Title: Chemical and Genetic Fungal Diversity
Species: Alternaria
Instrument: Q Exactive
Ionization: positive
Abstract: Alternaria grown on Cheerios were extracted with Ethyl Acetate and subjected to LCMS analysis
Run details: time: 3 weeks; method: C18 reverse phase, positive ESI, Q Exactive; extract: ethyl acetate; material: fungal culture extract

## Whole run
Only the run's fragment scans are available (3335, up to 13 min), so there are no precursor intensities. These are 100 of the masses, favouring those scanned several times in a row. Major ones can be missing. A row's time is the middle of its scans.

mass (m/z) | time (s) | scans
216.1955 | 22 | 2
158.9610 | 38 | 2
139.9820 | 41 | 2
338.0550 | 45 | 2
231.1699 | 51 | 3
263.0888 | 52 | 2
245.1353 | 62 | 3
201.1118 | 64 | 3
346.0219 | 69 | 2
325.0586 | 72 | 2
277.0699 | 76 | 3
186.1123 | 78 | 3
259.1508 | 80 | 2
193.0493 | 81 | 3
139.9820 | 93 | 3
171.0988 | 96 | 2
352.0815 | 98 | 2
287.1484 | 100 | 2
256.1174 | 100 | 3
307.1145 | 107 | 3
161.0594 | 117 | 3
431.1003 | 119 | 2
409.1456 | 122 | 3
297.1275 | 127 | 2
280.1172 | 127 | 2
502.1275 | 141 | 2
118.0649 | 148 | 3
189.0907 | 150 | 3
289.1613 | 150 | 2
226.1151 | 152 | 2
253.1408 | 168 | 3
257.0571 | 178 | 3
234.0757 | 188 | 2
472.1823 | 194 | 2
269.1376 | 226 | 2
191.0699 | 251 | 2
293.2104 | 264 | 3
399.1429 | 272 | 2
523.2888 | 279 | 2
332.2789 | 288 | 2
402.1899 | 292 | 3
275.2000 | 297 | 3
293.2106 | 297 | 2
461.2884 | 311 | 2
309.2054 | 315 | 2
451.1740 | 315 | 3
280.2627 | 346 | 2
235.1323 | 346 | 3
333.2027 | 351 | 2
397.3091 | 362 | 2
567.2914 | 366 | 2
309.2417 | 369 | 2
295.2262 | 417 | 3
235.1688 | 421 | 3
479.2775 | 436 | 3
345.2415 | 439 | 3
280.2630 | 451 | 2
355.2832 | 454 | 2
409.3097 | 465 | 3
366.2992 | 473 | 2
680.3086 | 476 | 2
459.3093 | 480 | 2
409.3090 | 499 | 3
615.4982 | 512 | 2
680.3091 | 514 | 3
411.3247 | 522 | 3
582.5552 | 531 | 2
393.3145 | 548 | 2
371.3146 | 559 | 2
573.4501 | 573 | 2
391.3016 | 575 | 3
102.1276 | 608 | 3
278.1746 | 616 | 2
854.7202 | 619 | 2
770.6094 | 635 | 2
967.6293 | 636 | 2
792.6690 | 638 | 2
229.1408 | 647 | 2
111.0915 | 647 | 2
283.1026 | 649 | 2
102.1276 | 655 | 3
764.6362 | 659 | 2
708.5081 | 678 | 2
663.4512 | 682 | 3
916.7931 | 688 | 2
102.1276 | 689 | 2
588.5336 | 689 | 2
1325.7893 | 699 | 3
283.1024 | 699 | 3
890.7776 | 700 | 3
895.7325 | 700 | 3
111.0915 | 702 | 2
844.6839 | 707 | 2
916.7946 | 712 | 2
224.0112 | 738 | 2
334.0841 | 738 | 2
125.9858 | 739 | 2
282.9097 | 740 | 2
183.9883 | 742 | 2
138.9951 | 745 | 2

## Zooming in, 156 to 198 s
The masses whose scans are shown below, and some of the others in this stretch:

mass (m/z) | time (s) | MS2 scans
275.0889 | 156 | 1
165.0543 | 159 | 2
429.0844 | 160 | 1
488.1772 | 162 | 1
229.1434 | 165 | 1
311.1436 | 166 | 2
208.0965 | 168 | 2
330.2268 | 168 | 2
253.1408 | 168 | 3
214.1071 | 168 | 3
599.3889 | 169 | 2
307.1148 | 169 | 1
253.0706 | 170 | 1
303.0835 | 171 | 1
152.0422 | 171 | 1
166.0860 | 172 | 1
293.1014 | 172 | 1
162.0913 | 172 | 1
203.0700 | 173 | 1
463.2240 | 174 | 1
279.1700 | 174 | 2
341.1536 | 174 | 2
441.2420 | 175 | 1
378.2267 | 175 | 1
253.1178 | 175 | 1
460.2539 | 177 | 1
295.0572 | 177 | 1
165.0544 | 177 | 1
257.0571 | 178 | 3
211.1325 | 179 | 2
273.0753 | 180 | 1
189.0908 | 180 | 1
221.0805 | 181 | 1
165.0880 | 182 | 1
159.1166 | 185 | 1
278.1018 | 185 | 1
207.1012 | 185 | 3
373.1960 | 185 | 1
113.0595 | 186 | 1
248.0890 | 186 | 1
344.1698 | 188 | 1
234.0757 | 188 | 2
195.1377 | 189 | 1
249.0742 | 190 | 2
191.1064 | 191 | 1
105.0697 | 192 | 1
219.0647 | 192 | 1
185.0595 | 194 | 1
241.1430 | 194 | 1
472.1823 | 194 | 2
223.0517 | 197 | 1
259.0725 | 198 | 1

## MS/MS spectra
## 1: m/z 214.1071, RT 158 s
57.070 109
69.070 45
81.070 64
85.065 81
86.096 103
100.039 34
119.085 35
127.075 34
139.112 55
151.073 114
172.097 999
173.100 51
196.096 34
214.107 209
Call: C10H16NO4+; most likely C10H15NO4 as [M+H]+. No structure assigned.
Fragment ions:
  214.107 = C10H16NO4+ (precursor)
  172.097 = C8H14NO3+ (loss of C2H2O)
  139.112 = C9H15O+ (loss of CHNO3)
  86.096 = C5H12N+
  85.065 = C5H9O+
  81.070 = C6H9+
  69.070 = C5H9+
  57.070 = C4H9+

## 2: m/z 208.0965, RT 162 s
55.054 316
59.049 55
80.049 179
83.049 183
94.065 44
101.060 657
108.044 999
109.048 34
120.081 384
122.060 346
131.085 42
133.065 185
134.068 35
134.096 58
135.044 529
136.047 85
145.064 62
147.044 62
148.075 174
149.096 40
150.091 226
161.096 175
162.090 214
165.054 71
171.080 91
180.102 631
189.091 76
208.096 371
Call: Composition C11H14NO3+; not identified further.
Fragment ions:
  208.096 = C11H14NO3+ (precursor)
  180.102 = C10H14NO2+ (loss of CO)
  165.054 = C9H9O3+ (loss of C2H5N)
  162.090 = C10H12NO+ (loss of CH2O2)
  150.091 = C9H12NO+ (loss of C2H2O2)
  148.075 = C9H10NO+ (loss of C2H4O2)
  147.044 = C9H7O2+ (loss of C2H7NO)
  145.064 = C10H9O+ (loss of CH5NO2)
  135.044 = C8H7O2+ (loss of C3H7NO)
  134.096 = C9H12N+ (loss of C2H2O3)
  133.065 = C9H9O+ (loss of C2H5NO2)
  131.085 = C10H11+ (loss of CH3NO3)
  122.060 = C7H8NO+ (loss of C4H6O2)
  120.081 = C8H10N+ (loss of C3H4O3)
  108.044 = C6H6NO+
  101.060 = C5H9O2+
  94.065 = C6H8N+
  83.049 = C5H7O+
  80.049 = C5H6N+
  59.049 = C3H7O+
  55.054 = C4H7+

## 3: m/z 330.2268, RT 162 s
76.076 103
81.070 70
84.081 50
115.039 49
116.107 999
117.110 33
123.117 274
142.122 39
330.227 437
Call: C17H32NO5+; most likely C17H31NO5 as [M+H]+. No structure assigned.
Possible structures for C17H31NO5 [M+H]+ (probability):
  COCCN1C(C)(C)CC(OC(=O)CCCC(=O)O)CC1(C)C (in silico), p=9%
  COCCN1C(C)(C)CC(OC(=O)CCC(=O)OC)CC1(C)C (in silico), p=6%
  other, p=85%
Fragment ions:
  330.227 = C17H32NO5+ (precursor)
  123.117 = C9H15+
  116.107 = C6H14NO+
  115.039 = C5H7O3+
  84.081 = C5H10N+
  81.070 = C6H9+
  76.076 = C3H10NO+

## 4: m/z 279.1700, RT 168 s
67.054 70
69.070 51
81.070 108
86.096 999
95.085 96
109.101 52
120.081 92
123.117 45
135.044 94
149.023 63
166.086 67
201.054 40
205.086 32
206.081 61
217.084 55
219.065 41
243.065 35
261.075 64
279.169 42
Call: C15H23N2O3+; most likely C15H22N2O3 as [M+H]+. No structure assigned. Likely class: Carboxylic acids and derivatives.
Fragment ions:
  279.169 = C15H23N2O3+ (precursor)
  206.081 = C11H12NO3+ (loss of C4H11N)
  166.086 = C9H12NO2+
  149.023 = C8H5O3+
  135.044 = C8H7O2+
  123.117 = C9H15+
  120.081 = C8H10N+
  109.101 = C8H13+
  95.085 = C7H11+
  86.096 = C5H12N+
  81.070 = C6H9+
  69.070 = C5H9+
  67.054 = C5H7+

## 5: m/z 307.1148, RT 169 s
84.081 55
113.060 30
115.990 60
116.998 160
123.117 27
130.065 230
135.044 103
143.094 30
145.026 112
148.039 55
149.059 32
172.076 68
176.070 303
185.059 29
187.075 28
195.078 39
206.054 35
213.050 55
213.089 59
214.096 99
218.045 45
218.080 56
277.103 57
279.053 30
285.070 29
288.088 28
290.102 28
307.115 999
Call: Reads as calcium adduct ion (CaC8H24N2O6Na+).

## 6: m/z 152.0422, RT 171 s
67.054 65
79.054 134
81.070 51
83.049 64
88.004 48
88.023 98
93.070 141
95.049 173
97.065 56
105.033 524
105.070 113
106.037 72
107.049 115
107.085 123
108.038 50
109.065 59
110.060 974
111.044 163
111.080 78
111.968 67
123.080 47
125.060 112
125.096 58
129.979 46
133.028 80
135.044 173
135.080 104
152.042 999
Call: Small ions: 83.049 C5H7O+.

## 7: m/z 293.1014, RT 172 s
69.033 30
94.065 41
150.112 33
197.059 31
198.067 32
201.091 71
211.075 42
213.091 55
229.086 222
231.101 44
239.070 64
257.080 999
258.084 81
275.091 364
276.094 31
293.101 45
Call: Altenuene, C15H16O6, [M+H]+, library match (level 2). SMILES COc1cc(O)c2c(c1)C1=CC(O)C(O)CC1(C)OC2=O.
Fragment ions:
  293.101 = C15H17O6+ (precursor)
  275.091 = C15H15O5+ (loss of H2O)
  257.080 = C15H13O4+ (loss of 2 H2O)
  239.070 = C15H11O3+ (loss of 3 H2O)
  231.101 = C14H15O3+ (loss of CH2O3)
  229.086 = C14H13O3+ (loss of CH2O2 + H2O)
  213.091 = C14H13O2+ (loss of CH4O4)
  211.075 = C14H11O2+
  201.091 = C13H13O2+ (loss of C2H4O4)
  197.059 = C13H9O2+
  69.033 = C4H5O+

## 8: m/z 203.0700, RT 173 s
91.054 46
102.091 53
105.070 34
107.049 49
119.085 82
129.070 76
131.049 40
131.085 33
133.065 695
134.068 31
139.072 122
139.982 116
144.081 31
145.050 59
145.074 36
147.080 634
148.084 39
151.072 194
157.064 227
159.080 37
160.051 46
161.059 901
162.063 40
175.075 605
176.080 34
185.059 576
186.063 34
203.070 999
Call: Composition C12H11O3+; not identified further.
Fragment ions:
  203.070 = C12H11O3+ (precursor)
  185.059 = C12H9O2+ (loss of H2O)
  175.075 = C11H11O2+ (loss of CO)
  161.059 = C10H9O2+ (loss of C2H2O)
  159.080 = C11H11O+ (loss of CO2)
  157.064 = C11H9O+ (loss of CH2O2)
  147.080 = C10H11O+ (loss of C2O2)
  133.065 = C9H9O+ (loss of C3H2O2)
  131.049 = C9H7O+ (loss of C3H4O2)
  129.070 = C10H9+ (loss of C2H2O3)
  119.085 = C9H11+ (loss of C3O3)
  107.049 = C7H7O+ (loss of C5H4O2)
  91.054 = C7H7+

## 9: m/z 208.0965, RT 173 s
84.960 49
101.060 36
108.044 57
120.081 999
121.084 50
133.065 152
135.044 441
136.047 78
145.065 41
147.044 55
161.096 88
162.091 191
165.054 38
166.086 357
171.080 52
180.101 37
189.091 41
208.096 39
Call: Formula C11H13NO3, ion [M+H]+. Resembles N-acetylphenylalanine (OC(=O)C(Cc1ccccc1)NC(C)=O) but not peak for peak; possibly an isomer.
Fragment ions:
  208.096 = C11H14NO3+ (precursor)
  166.086 = C9H12NO2+ (loss of C2H2O)
  162.091 = C10H12NO+ (loss of CH2O2)
  120.081 = C8H10N+ (loss of C3H4O3)

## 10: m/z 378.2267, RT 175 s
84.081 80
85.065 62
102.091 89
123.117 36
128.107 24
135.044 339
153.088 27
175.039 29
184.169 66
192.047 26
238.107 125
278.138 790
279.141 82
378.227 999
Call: C21H32NO5+; most likely C21H31NO5 as [M+H]+. No structure assigned.
Fragment ions:
  378.227 = C21H32NO5+ (precursor)
  278.138 = C15H20NO4+
  238.107 = C12H16NO4+
  184.169 = C11H22NO+
  135.044 = C8H7O2+
  123.117 = C9H15+
  102.091 = C5H12NO+
  85.065 = C5H9O+
  84.081 = C5H10N+

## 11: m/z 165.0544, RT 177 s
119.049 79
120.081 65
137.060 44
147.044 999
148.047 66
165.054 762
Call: Composition C9H9O3+; not identified further. Likely class: Cinnamic acids and derivatives.
Fragment ions:
  165.054 = C9H9O3+ (precursor)
  147.044 = C9H7O2+ (loss of H2O)
  137.060 = C8H9O2+ (loss of CO)
  119.049 = C8H7O+ (loss of CH2O2)

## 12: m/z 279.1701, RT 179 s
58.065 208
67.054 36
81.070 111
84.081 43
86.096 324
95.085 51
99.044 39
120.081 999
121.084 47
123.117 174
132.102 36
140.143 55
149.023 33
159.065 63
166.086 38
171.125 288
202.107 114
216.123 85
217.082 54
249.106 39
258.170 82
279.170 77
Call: C15H23N2O3+; most likely C15H22N2O3 as [M+H]+. No structure assigned.
Fragment ions:
  279.170 = C15H23N2O3+ (precursor)
  140.143 = C9H18N+
  123.117 = C9H15+
  120.081 = C8H10N+
  95.085 = C7H11+
  86.096 = C5H12N+
  84.081 = C5H10N+
  81.070 = C6H9+
  58.065 = C3H8N+

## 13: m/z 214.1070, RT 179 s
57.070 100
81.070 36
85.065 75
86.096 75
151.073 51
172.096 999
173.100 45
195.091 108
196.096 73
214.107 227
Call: Composition C10H16NO4+; not identified further.
Fragment ions:
  214.107 = C10H16NO4+ (precursor)
  196.096 = C10H14NO3+ (loss of H2O)
  172.096 = C8H14NO3+ (loss of C2H2O)
  86.096 = C5H12N+
  85.065 = C5H9O+
  57.070 = C4H9+

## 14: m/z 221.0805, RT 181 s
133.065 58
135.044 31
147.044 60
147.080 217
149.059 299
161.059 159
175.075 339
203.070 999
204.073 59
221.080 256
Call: Composition C12H13O4+; not identified further.
Fragment ions:
  221.080 = C12H13O4+ (precursor)
  203.070 = C12H11O3+ (loss of H2O)
  175.075 = C11H11O2+ (loss of CH2O2)
  161.059 = C10H9O2+ (loss of C2H4O2)
  149.059 = C9H9O2+ (loss of C3H4O2)
  147.080 = C10H11O+ (loss of C2H2O3)
  147.044 = C9H7O2+ (loss of C3H6O2)
  133.065 = C9H9O+ (loss of C3H4O3)

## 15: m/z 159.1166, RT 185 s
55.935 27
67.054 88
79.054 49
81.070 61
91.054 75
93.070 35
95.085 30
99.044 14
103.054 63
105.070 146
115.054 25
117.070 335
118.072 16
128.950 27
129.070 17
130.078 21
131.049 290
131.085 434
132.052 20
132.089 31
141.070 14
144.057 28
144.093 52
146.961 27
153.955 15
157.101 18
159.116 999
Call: Composition C12H15+; not identified further.
Fragment ions:
  159.116 = C12H15+ (precursor)
  144.093 = C11H12+•
  131.085 = C10H11+ (loss of C2H4)
  117.070 = C9H9+ (loss of C3H6)
  115.054 = C9H7+ (loss of C3H8)
  105.070 = C8H9+ (loss of C4H6)
  103.054 = C8H7+ (loss of C4H8)
  95.085 = C7H11+ (loss of C5H4)
  93.070 = C7H9+ (loss of C5H6)
  91.054 = C7H7+ (loss of C5H8)
  81.070 = C6H9+ (loss of C6H6)
  79.054 = C6H7+ (loss of C6H8)
  67.054 = C5H7+ (loss of C7H8)

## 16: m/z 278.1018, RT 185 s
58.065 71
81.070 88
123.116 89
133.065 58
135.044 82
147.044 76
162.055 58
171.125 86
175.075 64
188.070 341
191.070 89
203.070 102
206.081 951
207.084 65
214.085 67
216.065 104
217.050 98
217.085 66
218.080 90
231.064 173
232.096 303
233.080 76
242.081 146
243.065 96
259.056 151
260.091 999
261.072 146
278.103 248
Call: Composition C14H16NO5+; not identified further.
Fragment ions:
  278.103 = C14H16NO5+ (precursor)
  260.091 = C14H14NO4+ (loss of H2O)
  243.065 = C14H11O4+ (loss of H2O + NH3)
  242.081 = C14H12NO3+ (loss of 2 H2O)
  233.080 = C13H13O4+ (loss of CH3NO)
  232.096 = C13H14NO3+ (loss of CH2O2)
  231.064 = C13H11O4+ (loss of CH5NO)
  218.080 = C12H12NO3+ (loss of C2H4O2)
  217.085 = C13H13O3+ (loss of CH3NO2)
  217.050 = C12H9O4+ (loss of C2H7NO)
  216.065 = C12H10NO3+ (loss of C2H6O2)
  214.085 = C13H12NO2+ (loss of CH2O2 + H2O)
  206.081 = C11H12NO3+ (loss of C3H4O2)
  203.070 = C12H11O3+ (loss of C2H5NO2)
  191.070 = C11H11O3+ (loss of C3H5NO2)
  188.070 = C11H10NO2+ (loss of C3H6O3)
  175.075 = C11H11O2+
  162.055 = C9H8NO2+
  147.044 = C9H7O2+
  135.044 = C8H7O2+
  133.065 = C9H9O+
  81.070 = C6H9+
  58.065 = C3H8N+

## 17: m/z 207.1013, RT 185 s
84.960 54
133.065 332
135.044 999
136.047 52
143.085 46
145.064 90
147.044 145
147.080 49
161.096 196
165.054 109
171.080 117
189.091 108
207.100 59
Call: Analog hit: 8-hydroxy-3-[(2S)-2-hydroxypropyl]-6-methoxyisochromen-1-one | COc1cc(O)c2c(=O)oc(CC(C)O)cc2c1 | [M+H]+ | delta -43.9898 | -CO2. Likely C12H14O3, observed as [M+H]+. The formula is firmer than the structure.
Fragment ions:
  207.100 = C12H15O3+ (precursor)
  189.091 = C12H13O2+ (loss of H2O)
  171.080 = C12H11O+ (loss of 2 H2O)
  161.096 = C11H13O+ (loss of CH2O2)
  147.080 = C10H11O+ (loss of C2H4O2)
  147.044 = C9H7O2+ (loss of C3H8O)
  145.064 = C10H9O+ (loss of C2H6O2)
  143.085 = C11H11+ (loss of CH2O2 + H2O)
  135.044 = C8H7O2+ (loss of C4H8O)
  133.065 = C9H9O+ (loss of C3H6O2)

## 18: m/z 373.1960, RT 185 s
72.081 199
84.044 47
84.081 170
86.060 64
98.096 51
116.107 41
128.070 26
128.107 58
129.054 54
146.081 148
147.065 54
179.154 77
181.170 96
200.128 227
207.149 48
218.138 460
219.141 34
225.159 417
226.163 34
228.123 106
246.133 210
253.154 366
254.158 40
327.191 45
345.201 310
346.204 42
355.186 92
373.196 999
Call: C17H29N2O7+; most likely C17H28N2O7 as [M+H]+. No structure assigned.
Fragment ions:
  373.196 = C17H29N2O7+ (precursor)
  355.186 = C17H27N2O6+ (loss of H2O)
  345.201 = C16H29N2O6+ (loss of CO)
  327.191 = C16H27N2O5+ (loss of CH2O2)
  253.154 = C13H21N2O3+
  246.133 = C11H20NO5+
  228.123 = C11H18NO4+
  225.159 = C12H21N2O2+
  218.138 = C10H20NO4+
  207.149 = C12H19N2O+
  200.128 = C10H18NO3+
  181.170 = C11H21N2+
  179.154 = C11H19N2+
  147.065 = C6H11O4+
  146.081 = C6H12NO3+
  129.054 = C6H9O3+
  128.107 = C7H14NO+
  128.070 = C6H10NO2+
  116.107 = C6H14NO+
  98.096 = C6H12N+
  86.060 = C4H8NO+
  84.081 = C5H10N+
  84.044 = C4H6NO+
  72.081 = C4H10N+

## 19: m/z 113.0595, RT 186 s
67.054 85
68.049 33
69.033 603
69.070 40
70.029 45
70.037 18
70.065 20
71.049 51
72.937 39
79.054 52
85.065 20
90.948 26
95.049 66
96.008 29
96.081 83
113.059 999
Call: Composition C6H9O2+; not identified further. May be an in-source fragment.
Fragment ions:
  113.059 = C6H9O2+ (precursor)
  95.049 = C6H7O+ (loss of H2O)
  71.049 = C4H7O+ (loss of C2H2O)
  69.070 = C5H9+ (loss of CO2)
  69.033 = C4H5O+ (loss of C2H4O)
  67.054 = C5H7+ (loss of CH2O2)

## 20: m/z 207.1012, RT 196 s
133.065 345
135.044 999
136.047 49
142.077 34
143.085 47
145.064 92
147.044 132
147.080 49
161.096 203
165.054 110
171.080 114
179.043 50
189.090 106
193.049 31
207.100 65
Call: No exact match. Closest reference: 8-hydroxy-3-[(2S)-2-hydroxypropyl]-6-methoxyisochromen-1-one, COc1cc(O)c2c(=O)oc(CC(C)O)cc2c1 ([M+H]+ 251.0914), shifted by -43.9898 (-CO2). Ion C12H15O3+, neutral C12H14O3. The link is tentative.
Fragment ions:
  207.100 = C12H15O3+ (precursor)
  189.090 = C12H13O2+ (loss of H2O)
  171.080 = C12H11O+ (loss of 2 H2O)
  161.096 = C11H13O+ (loss of CH2O2)
  147.080 = C10H11O+ (loss of C2H4O2)
  147.044 = C9H7O2+ (loss of C3H8O)
  145.064 = C10H9O+ (loss of C2H6O2)
  143.085 = C11H11+ (loss of CH2O2 + H2O)
  135.044 = C8H7O2+ (loss of C4H8O)
  133.065 = C9H9O+ (loss of C3H6O2)

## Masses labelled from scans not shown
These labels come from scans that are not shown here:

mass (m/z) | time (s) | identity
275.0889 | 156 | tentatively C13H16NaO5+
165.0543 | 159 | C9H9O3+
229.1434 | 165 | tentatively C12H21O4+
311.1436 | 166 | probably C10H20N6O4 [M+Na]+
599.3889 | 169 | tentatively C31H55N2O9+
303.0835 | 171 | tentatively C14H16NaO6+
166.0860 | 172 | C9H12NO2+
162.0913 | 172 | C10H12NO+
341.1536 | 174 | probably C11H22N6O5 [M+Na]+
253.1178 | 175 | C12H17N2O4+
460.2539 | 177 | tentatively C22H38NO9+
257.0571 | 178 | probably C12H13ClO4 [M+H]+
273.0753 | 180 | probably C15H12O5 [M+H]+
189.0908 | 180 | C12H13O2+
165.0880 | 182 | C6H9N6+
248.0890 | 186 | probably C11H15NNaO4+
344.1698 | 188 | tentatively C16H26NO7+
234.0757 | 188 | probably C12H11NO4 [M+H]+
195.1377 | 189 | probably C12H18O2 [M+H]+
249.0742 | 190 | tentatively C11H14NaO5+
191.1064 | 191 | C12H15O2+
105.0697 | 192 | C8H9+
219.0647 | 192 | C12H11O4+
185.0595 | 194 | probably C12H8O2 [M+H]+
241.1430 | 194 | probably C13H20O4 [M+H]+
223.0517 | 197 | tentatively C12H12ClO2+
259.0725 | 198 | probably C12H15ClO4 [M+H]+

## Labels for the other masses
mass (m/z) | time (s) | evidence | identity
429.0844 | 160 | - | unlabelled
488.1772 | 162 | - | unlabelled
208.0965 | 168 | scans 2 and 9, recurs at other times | tentatively N-acetylphenylalanine or an isomer, C11H13NO3 [M+H]+ (perhaps background, or a peak's tail)
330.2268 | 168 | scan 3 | probably C17H31NO5 [M+H]+
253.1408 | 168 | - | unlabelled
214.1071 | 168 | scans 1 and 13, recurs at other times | probably C10H15NO4 [M+H]+ (perhaps background, or a peak's tail)
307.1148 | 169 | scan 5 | probably a calcium adduct ion
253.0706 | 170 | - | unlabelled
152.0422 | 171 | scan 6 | unlabelled
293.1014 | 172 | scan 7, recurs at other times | putatively Altenuene, C15H16O6 [M+H]+ (perhaps background, or a peak's tail)
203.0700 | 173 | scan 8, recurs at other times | C12H11O3+ (perhaps background, or a peak's tail)
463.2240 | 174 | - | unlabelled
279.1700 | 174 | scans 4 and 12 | probably C15H22N2O3 [M+H]+
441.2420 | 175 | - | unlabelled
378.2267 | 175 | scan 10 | probably C21H31NO5 [M+H]+
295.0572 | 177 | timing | probably [M+Na]+ of the molecule that gives 273.0753 (C15H12O5)
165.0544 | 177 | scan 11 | C9H9O3+
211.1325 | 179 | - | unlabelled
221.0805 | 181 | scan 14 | C12H13O4+
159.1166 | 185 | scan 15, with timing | probably [M+H-2H2O]+ of the molecule that gives 195.1377 (C12H18O2)
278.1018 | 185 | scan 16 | C14H16NO5+
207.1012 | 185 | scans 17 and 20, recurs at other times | probably C12H14O3 [M+H]+ (perhaps background, or a peak's tail)
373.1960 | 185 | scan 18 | probably C17H28N2O7 [M+H]+
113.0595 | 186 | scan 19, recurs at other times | C6H9O2+ (perhaps background, or a peak's tail)
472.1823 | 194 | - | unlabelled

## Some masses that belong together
- At 180 s, 2 masses probably come from one molecule, C15H12O5: 273.0753 [M+H]+ and 295.0572 [M+Na]+.
- At 189 s, 2 masses probably come from one molecule, C12H18O2: 195.1377 [M+H]+ and 159.1166 [M+H-2H2O]+.